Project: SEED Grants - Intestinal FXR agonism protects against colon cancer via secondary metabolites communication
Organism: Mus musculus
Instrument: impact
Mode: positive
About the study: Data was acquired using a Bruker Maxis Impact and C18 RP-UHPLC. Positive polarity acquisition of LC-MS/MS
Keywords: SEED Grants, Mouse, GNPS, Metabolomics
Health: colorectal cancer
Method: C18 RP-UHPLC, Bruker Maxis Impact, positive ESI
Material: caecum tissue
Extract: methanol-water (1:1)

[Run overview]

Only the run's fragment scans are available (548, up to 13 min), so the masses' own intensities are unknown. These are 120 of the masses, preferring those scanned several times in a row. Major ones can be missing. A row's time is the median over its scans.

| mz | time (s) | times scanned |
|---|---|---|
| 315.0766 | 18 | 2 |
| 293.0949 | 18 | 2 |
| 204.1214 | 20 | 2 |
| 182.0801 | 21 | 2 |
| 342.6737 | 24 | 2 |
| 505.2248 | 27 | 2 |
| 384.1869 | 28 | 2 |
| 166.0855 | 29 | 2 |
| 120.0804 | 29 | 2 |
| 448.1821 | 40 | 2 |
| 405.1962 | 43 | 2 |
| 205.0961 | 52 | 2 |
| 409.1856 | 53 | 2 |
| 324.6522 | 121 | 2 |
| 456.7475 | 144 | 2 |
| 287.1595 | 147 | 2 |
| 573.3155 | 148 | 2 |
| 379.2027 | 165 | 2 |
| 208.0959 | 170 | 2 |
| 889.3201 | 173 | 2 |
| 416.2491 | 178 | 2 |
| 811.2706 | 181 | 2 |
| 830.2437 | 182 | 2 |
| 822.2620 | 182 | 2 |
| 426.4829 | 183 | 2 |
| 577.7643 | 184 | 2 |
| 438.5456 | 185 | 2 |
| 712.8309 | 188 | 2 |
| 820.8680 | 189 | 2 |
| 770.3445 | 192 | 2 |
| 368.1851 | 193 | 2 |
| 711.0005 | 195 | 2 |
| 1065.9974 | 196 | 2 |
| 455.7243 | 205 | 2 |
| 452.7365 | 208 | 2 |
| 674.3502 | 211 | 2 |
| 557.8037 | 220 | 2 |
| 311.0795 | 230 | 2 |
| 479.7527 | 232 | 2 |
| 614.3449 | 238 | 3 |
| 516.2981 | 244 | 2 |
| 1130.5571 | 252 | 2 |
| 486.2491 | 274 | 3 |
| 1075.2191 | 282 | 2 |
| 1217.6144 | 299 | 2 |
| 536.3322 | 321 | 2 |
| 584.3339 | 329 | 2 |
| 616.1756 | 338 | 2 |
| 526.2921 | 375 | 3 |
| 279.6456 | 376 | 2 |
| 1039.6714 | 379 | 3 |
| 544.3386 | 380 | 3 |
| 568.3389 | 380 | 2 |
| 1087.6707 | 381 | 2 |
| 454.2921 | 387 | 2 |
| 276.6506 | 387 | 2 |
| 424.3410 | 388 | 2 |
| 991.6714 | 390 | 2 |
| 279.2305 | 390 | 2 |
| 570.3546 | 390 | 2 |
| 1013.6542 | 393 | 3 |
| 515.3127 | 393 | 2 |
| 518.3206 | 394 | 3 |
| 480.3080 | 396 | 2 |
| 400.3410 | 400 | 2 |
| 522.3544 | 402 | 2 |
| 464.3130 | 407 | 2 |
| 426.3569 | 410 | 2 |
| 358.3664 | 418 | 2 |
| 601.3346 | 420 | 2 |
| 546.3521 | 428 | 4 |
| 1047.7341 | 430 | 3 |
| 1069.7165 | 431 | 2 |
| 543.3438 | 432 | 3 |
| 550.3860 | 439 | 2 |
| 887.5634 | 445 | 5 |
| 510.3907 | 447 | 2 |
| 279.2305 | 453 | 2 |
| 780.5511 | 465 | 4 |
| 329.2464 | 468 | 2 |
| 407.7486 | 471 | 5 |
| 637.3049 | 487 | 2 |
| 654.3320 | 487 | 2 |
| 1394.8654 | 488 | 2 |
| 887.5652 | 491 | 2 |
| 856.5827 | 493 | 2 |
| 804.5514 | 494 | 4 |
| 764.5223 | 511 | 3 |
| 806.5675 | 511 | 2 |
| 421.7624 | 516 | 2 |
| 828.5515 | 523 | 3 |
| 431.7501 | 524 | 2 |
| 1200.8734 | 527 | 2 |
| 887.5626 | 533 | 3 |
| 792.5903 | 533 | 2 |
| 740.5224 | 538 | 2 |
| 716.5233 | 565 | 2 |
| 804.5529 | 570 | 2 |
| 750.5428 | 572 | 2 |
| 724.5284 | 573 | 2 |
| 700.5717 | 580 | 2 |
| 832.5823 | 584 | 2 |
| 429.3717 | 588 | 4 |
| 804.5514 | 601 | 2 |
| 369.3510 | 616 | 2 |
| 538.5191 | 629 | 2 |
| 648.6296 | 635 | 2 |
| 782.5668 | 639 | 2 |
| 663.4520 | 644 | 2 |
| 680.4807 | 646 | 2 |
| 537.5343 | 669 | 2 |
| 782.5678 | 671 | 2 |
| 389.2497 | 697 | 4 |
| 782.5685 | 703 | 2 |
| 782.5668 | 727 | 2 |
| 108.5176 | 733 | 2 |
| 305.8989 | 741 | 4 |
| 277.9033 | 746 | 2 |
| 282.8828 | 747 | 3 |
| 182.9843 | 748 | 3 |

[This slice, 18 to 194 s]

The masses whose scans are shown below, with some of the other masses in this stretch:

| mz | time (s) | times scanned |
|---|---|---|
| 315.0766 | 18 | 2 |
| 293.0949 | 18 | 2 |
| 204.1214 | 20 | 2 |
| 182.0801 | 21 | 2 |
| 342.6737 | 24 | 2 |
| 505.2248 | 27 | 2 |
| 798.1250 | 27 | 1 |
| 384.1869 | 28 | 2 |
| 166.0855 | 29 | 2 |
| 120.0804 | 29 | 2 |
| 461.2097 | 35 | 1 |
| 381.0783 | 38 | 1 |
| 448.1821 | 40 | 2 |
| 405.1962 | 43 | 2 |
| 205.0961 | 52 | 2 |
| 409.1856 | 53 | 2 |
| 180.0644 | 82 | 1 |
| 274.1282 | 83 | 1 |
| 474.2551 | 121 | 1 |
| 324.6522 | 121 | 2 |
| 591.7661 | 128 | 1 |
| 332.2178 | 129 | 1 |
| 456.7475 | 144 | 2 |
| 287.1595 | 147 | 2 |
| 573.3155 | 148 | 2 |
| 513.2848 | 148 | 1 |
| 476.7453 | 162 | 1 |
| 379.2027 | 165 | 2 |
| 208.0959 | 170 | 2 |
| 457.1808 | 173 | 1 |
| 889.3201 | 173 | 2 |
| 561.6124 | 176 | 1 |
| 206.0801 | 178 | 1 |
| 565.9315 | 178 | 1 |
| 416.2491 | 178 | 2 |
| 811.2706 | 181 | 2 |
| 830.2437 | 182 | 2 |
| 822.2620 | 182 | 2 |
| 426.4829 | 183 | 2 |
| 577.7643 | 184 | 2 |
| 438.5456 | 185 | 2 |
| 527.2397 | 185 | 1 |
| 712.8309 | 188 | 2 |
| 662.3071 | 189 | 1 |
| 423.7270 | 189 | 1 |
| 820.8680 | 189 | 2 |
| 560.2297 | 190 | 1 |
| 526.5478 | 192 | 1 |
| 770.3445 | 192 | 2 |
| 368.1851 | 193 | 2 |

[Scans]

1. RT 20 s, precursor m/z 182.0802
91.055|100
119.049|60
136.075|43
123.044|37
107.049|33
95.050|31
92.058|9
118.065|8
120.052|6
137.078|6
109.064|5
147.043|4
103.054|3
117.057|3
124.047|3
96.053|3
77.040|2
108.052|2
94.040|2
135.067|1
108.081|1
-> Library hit: Tyrosine; C9H11NO3; [M+H]+; NC(Cc1ccc(O)cc1)C(=O)O. Regioisomers cannot be ruled out by MS2. Compound class: Organic acids and derivatives / Carboxylic acids and derivatives.
Fragment ions: 136.075 C8H10NO+ tyrosine immonium; 123.044 C7H7O2+ (loss of C2H5NO); 119.049 C8H7O+ (loss of CH5NO2); 107.049 C7H7O+ hydroxybenzyl; 95.050 C6H7O+ from *c1ccc(O)cc1; 91.055 C7H7+ benzyl/tropylium

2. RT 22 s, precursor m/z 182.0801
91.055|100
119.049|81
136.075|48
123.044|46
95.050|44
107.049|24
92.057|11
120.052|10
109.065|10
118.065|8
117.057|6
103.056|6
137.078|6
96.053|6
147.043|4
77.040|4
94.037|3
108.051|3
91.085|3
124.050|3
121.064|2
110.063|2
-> [M+H]+, C9H11NO3, NC(Cc1ccc(O)cc1)C(=O)O, Tyrosine [level 2]. Belongs to Carboxylic acids and derivatives.
Fragment ions: 147.043 C9H7O2+ (loss of H2O + NH3); 136.075 C8H10NO+ tyrosine immonium; 123.044 C7H7O2+ (loss of C2H5NO); 121.064 C8H9O+ (loss of CH3NO2); 119.049 C8H7O+ (loss of CH5NO2); 109.065 C7H9O+ from *Cc1ccc(O)cc1; 107.049 C7H7O+ hydroxybenzyl; 95.050 C6H7O+ from *c1ccc(O)cc1

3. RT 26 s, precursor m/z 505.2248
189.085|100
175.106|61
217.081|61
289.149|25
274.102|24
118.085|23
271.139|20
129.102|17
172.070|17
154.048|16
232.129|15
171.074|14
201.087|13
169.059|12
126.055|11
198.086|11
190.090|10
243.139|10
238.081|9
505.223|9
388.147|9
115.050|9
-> Ion C19H33N6O10+, likely [M+H]+ of C19H32N6O10; structure open. Class: Polypeptides.
Possible structures for C19H32N6O10 [M+H]+ (probability): CC(C)C(NC(=O)CNC(=O)CNC(=O)CNC(=O)C(CCC(=O)O)NC(=O)C(N)CO)C(=O)O (in silico): 0.19; something else: 0.81
Fragment ions: 505.223 C19H33N6O10+ precursor; 289.149 C11H21N4O5+; 274.102 C10H16N3O6+; 238.081 C10H12N3O4+; 232.129 C9H18N3O4+; 198.086 C8H12N3O3+; 175.106 C7H15N2O3+; 171.074 C5H9N5O2+•; 169.059 C5H7N5O2+•; 154.048 C5H6N4O2+•; 129.102 C6H13N2O+; 126.055 C6H8NO2+; 115.050 C4H7N2O2+

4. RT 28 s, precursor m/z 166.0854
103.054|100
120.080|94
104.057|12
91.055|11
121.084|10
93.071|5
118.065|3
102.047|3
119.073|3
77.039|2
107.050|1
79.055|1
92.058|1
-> Level 2: Phenylalanine | C9H11NO2 | [M+H]+ | NC(Cc1ccccc1)C(=O)O. Compound class: Organic acids and derivatives > Carboxylic acids and derivatives.
Fragment ions: 120.080 C8H10N+ phenylalanine immonium; 103.054 C8H7+ (loss of CH5NO2)

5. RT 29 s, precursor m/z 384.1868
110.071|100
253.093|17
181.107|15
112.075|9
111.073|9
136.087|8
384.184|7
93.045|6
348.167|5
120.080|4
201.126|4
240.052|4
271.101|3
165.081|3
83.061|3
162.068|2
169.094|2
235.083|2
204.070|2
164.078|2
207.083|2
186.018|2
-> Ion C16H26N5O6+, likely [M+H]+ of C16H25N5O6; structure open. Class: Polypeptides.
Possible structures for C16H25N5O6 [M+H]+ (probability): CC(C)CC(NC(=O)C(CC(=O)O)NC(=O)C(N)Cc1cnc[nH]1)C(=O)O: 0.07; CCC(C)C(NC(=O)C(CC(=O)O)NC(=O)C(N)Cc1cnc[nH]1)C(=O)O: 0.06; something else: 0.87
Fragment ions: 384.184 C16H26N5O6+ precursor; 348.167 C16H22N5O4+ (loss of 2 H2O); 253.093 C10H13N4O4+; 181.107 C8H13N4O+; 136.087 C7H10N3+; 110.071 C5H8N3+; 93.045 C5H5N2+

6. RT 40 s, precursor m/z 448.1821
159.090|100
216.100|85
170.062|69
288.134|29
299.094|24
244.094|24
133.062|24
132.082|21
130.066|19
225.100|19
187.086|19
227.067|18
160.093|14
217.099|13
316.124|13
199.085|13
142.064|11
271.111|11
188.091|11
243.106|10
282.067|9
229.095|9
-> Tentative composition C20H26N5O7+.
Possible structures for C20H25N5O7 [M+H]+ (probability): NC(=O)CC(NC(=O)C(CCC(=O)O)NC(=O)C(N)Cc1c[nH]c2ccccc12)C(=O)O: 0.20; NC(=O)CCC(NC(=O)C(CC(=O)O)NC(=O)C(N)Cc1c[nH]c2ccccc12)C(=O)O: 0.04; NC(=O)CC(NC(=O)C(N)Cc1c[nH]c2ccccc12)C(=O)NC(CCC(=O)O)C(=O)O: 0.04; NC(=O)CC(NC(=O)C(Cc1c[nH]c2ccccc12)NC(=O)C(N)CCC(=O)O)C(=O)O: 0.03; something else: 0.69
Fragment ions: 316.124 C11H18N5O6+; 288.134 C15H18N3O3+; 217.099 C17H13+; 216.100 C11H12N4O+•; 199.085 C10H9N5+•; 188.091 C8H14NO4+; 187.086 C11H11N2O+; 142.064 C10H8N+; 130.066 C9H8N+

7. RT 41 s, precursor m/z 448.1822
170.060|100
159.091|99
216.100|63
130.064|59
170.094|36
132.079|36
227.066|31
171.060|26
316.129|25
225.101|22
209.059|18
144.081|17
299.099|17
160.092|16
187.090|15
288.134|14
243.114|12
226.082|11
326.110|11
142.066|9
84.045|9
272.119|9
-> Ion C20H26N5O7+, likely [M+H]+ of C20H25N5O7; structure open.
Possible structures for C20H25N5O7 [M+H]+ (probability): NC(=O)CC(NC(=O)C(CCC(=O)O)NC(=O)C(N)Cc1c[nH]c2ccccc12)C(=O)O: 0.21; NC(=O)CCC(NC(=O)C(N)Cc1c[nH]c2ccccc12)C(=O)NC(CC(=O)O)C(=O)O: 0.07; NC(=O)CCC(NC(=O)C(CC(=O)O)NC(=O)C(N)Cc1c[nH]c2ccccc12)C(=O)O: 0.05; NC(=O)C(CC(=O)O)NC(=O)C(CCC(=O)O)NC(=O)C(N)Cc1c[nH]c2ccccc12 (in silico): 0.03; something else: 0.64
Fragment ions: 316.129 C16H18N3O4+; 272.119 C6H18N5O7+; 227.066 C9H11N2O5+; 226.082 C9H12N3O4+; 225.101 C14H13N2O+; 216.100 C13H14NO2+; 209.059 C14H9O2+; 170.060 C11H8NO+; 159.091 C10H11N2+; 144.081 C10H10N+; 130.064 C9H8N+

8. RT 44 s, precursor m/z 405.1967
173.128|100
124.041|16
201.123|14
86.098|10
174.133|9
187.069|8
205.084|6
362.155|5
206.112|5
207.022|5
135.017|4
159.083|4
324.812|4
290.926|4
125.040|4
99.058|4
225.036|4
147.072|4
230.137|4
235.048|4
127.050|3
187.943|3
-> Tentative composition C16H29N4O8+.
Possible structures for C16H28N4O8 [M+H]+ (probability): CC(C)CC(N)C(=O)NC(CO)C(=O)NCC(=O)NC(CCC(=O)O)C(=O)O: 0.06; CC(C)CC(NC(=O)C(N)CO)C(=O)NC(CC(=O)O)C(=O)NC(C)C(=O)O (in silico): 0.05; something else: 0.89
Fragment ions: 362.155 C14H24N3O8+ (loss of C2H5N); 206.112 C7H16N3O4+; 201.123 C9H17N2O3+; 173.128 C8H17N2O2+

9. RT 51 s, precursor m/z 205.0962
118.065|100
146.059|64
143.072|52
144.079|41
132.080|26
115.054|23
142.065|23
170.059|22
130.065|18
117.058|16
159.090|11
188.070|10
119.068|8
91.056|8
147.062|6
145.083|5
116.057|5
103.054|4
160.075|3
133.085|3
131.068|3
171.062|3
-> C11H12N2O2, seen as [M+H]+. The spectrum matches Tryptophan, NC(Cc1c[nH]c2ccccc12)C(=O)O (MSI level 2). Stereochemistry is not determined. (Organoheterocyclic compounds / Indoles and derivatives).
Fragment ions: 188.070 C11H10NO2+ (loss of NH3); 170.059 C11H8NO+ (loss of H2O + NH3); 159.090 C10H11N2+ tryptophan immonium; 146.059 C9H8NO+ (loss of C2H5NO); 144.079 C10H10N+ (loss of CH3NO2); 143.072 C10H9N+•; 142.065 C10H8N+ (loss of CH5NO2); 132.080 C9H10N+ from *Cc1c[nH]c2ccccc12; 130.065 C9H8N+ indolylmethyl (quinolinium); 118.065 C8H8N+ from *c1c[nH]c2ccccc12; 117.058 C8H7N+•; 115.054 C9H7+ (loss of C2H6N2O2)

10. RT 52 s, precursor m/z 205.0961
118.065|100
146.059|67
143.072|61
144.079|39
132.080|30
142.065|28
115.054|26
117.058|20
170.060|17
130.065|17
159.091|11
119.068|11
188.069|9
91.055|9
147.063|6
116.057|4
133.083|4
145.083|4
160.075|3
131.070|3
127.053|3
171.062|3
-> Putatively Tryptophan (C11H12N2O2, [M+H]+): NC(Cc1c[nH]c2ccccc12)C(=O)O. Belongs to Organoheterocyclic compounds / Indoles and derivatives.
Fragment ions: 188.069 C11H10NO2+ (loss of NH3); 170.060 C11H8NO+ (loss of H2O + NH3); 159.091 C10H11N2+ tryptophan immonium; 146.059 C9H8NO+ (loss of C2H5NO); 144.079 C10H10N+ (loss of CH3NO2); 143.072 C10H9N+•; 142.065 C10H8N+ (loss of CH5NO2); 132.080 C9H10N+ from *Cc1c[nH]c2ccccc12; 130.065 C9H8N+ indolylmethyl (quinolinium); 127.053 C10H7+ (loss of CH6N2O2); 118.065 C8H8N+ from *c1c[nH]c2ccccc12; 117.058 C8H7N+•; 115.054 C9H7+ (loss of C2H6N2O2); 91.055 C7H7+

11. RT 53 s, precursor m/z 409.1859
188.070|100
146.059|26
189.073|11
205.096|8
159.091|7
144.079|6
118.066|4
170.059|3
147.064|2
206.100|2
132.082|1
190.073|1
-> Ion formula C22H25N4O4+; adduct and structure open. Class: Indoles and derivatives.
Fragment ions: 205.096 C11H13N2O2+; 188.070 C11H10NO2+; 159.091 C10H11N2+; 146.059 C9H8NO+

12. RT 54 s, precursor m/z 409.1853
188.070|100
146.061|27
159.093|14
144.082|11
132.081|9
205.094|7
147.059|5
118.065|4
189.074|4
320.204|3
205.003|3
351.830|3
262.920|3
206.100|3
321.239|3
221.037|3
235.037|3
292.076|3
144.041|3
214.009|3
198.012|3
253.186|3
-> Tentative composition C22H25N4O4+. A better scan would help confirm this.
Fragment ions: 188.070 C11H10NO2+

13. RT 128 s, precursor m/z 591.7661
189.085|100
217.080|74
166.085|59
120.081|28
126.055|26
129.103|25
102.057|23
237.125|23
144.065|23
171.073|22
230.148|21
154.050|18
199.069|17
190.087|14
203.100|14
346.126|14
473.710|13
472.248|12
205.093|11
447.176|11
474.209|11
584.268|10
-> Small ions: 154.050 C7H8NO3+, 144.065 C6H10NO3+, 129.103 C6H13N2O+, 126.055 C6H8NO2+, 120.081 C8H10N+. Often a marker: 120.081 (phenylalanine immonium); isomers are possible.

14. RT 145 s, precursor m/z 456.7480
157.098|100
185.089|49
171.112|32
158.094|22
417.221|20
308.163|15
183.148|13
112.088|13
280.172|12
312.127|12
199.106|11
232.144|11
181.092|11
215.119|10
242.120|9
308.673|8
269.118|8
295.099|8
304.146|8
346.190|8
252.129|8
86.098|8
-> No annotation.

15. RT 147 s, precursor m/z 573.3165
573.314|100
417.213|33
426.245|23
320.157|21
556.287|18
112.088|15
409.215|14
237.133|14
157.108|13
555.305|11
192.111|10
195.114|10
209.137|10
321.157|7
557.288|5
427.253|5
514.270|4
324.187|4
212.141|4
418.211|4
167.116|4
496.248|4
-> Ion C27H41N8O6+, likely [M+H]+ of C27H40N8O6; structure open.
Possible structures for C27H40N8O6 [M+H]+ (probability): NC(N)=NCCCC(N)C(=O)N1CCCC1C(=O)N1CCCC1C(=O)NCC(=O)NC(Cc1ccccc1)C(=O)O: 0.50; something else: 0.50
Fragment ions: 573.314 C27H41N8O6+ precursor; 556.287 C27H38N7O6+ (loss of NH3); 555.305 C27H39N8O5+ (loss of H2O); 426.245 C18H32N7O5+; 417.213 C21H29N4O5+; 324.187 C11H26N5O6+; 320.157 C14H20N6O3+•; 167.116 C7H13N5+•; 157.108 C6H13N4O+

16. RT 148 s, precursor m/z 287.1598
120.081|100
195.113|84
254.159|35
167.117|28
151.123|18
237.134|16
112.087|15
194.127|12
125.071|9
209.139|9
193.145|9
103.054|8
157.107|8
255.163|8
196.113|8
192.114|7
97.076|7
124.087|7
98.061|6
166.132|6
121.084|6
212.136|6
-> Small ions: 166.132 C9H16N3+, 151.123 C9H15N2+, 125.071 C6H9N2O+, 120.081 C8H10N+, 103.054 C8H7+, 98.061 C5H8NO+, 97.076 C5H9N2+. Often a marker: 120.081 (phenylalanine immonium); isomers are possible.

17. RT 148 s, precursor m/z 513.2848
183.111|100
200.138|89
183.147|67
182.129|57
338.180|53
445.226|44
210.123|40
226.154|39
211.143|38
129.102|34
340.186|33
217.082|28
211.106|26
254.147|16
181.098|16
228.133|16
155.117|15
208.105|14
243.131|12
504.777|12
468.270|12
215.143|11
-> Small ions: 129.102 C6H13N2O+.

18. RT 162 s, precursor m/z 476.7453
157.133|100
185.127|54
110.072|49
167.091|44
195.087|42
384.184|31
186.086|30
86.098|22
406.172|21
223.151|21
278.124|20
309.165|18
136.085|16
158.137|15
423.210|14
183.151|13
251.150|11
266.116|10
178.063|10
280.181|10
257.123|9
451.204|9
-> No confident match or formula.

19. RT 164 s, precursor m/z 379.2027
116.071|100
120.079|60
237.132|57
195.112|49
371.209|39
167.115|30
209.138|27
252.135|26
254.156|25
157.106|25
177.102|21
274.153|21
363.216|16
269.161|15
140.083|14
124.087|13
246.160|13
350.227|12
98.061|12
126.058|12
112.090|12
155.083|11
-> Small ions: 116.071 C5H10NO2+, 98.061 C5H8NO+.

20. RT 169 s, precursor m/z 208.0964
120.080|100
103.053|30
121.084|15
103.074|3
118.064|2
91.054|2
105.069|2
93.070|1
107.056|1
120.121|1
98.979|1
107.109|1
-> C11H13NO3, seen as [M+H]+. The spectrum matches N-acetylphenylalanine, CC(=O)NC(Cc1ccccc1)C(=O)O (MSI level 2). Regioisomers cannot be ruled out by MS2. Class: Organic acids and derivatives > Carboxylic acids and derivatives.
Fragment ions: 120.080 C8H10N+ phenylalanine immonium; 118.064 C8H8N+ (loss of C3H6O3); 93.070 C7H9+ from *Cc1ccccc1; 91.054 C7H7+ benzyl/tropylium

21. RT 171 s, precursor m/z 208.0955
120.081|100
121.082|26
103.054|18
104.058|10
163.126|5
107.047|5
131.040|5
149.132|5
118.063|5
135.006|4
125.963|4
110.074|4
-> Likely N-acetylphenylalanine, CC(=O)NC(Cc1ccccc1)C(=O)O (C11H13NO3, [M+H]+). Class: Carboxylic acids and derivatives. A better scan would help confirm this.
Possible structures for C11H13NO3 [M+H]+ (probability): N-acetylphenylalanine, CC(=O)NC(Cc1ccccc1)C(=O)O: 0.75; something else: 0.25
Fragment ions: 120.081 C8H10N+ phenylalanine immonium; 103.054 C8H7+

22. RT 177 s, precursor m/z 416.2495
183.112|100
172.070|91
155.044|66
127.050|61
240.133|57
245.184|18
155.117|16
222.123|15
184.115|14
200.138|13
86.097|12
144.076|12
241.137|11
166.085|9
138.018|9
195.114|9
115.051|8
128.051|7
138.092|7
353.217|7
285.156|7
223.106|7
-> Ion C18H34N5O6+, likely [M+H]+ of C18H33N5O6; structure open. Class: Polypeptides.
Fragment ions: 353.217 C17H29N4O4+ (loss of CH5NO2); 285.156 C12H21N4O4+; 240.133 C11H18N3O3+; 222.123 C11H16N3O2+; 200.138 C9H18N3O2+; 183.112 C9H15N2O2+; 172.070 C6H10N3O3+; 166.085 C9H12NO2+; 155.117 C8H15N2O+; 155.044 C6H7N2O3+; 144.076 C5H10N3O2+; 138.018 C6H4NO3+; 127.050 C5H7N2O2+; 86.097 C5H12N+

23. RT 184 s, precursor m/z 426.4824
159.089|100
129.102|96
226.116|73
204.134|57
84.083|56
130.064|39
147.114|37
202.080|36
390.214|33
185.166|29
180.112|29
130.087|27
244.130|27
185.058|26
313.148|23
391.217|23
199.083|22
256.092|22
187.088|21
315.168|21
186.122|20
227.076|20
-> Small ions: 130.087 C6H12NO2+, 130.064 C9H8N+, 129.102 C6H13N2O+. Often a marker: 130.064 (indole methylene); isomers are possible.

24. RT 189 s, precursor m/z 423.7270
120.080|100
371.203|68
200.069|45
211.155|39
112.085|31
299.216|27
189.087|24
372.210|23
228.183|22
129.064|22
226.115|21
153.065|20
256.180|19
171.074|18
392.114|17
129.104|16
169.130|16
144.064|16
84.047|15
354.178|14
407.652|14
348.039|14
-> Small ions: 120.080 C8H10N+. Often a marker: 120.080 (phenylalanine immonium); isomers are possible.

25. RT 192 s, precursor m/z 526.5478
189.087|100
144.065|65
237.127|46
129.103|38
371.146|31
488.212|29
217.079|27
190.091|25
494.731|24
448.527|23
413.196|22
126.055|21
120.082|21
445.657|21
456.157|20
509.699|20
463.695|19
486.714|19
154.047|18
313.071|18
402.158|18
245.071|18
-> Small ions: 144.065 C6H10NO3+, 126.055 C6H8NO2+.

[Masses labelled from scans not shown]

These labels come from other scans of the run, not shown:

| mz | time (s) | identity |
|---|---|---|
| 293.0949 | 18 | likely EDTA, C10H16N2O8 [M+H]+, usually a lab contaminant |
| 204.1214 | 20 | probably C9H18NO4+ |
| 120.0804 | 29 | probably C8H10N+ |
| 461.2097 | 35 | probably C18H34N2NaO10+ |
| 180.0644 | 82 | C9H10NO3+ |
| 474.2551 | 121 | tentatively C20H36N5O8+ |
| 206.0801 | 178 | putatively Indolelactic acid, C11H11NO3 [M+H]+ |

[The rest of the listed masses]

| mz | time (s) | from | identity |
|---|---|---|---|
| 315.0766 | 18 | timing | probably [M+Na]+ of the molecule that gives 293.0949 (likely EDTA), usually a lab contaminant |
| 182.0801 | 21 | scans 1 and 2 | putatively Tyrosine, C9H11NO3 [M+H]+ |
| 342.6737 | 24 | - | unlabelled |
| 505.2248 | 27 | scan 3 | probably C19H32N6O10 [M+H]+ |
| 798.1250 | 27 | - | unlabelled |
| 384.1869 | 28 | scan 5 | probably C16H25N5O6 [M+H]+ |
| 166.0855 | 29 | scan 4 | putatively Phenylalanine, C9H11NO2 [M+H]+ |
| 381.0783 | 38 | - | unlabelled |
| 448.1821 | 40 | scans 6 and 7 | probably C20H25N5O7 [M+H]+ |
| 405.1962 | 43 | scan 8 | tentatively C16H29N4O8+ |
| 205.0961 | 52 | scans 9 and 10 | putatively Tryptophan, C11H12N2O2 [M+H]+ |
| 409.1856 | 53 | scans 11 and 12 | C22H25N4O4+ |
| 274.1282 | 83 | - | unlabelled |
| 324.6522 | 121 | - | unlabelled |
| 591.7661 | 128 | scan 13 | unlabelled |
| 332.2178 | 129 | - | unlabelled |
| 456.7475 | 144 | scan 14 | unlabelled |
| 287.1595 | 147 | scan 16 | unlabelled |
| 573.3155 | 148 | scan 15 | probably C27H40N8O6 [M+H]+ |
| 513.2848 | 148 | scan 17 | unlabelled |
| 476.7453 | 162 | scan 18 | unlabelled |
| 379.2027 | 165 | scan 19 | unlabelled |
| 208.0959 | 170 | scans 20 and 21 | putatively N-acetylphenylalanine, C11H13NO3 [M+H]+ |
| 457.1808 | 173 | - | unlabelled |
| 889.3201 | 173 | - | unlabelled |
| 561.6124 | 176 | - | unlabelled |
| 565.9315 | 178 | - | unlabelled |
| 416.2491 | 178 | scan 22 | probably C18H33N5O6 [M+H]+ |
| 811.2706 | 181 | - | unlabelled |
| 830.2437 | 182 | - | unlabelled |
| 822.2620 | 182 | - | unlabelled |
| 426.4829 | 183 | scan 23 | unlabelled |
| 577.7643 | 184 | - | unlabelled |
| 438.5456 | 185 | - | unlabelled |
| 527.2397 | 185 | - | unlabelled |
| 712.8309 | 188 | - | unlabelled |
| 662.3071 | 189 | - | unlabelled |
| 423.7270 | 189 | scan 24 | unlabelled |
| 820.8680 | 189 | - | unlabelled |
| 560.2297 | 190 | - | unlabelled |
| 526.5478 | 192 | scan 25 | unlabelled |
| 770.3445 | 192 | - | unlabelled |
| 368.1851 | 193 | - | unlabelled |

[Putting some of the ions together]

- At 18 s, 2 masses probably come from one molecule, likely EDTA (C10H16N2O8), usually a lab contaminant: 293.0949 [M+H]+ and 315.0766 [M+Na]+.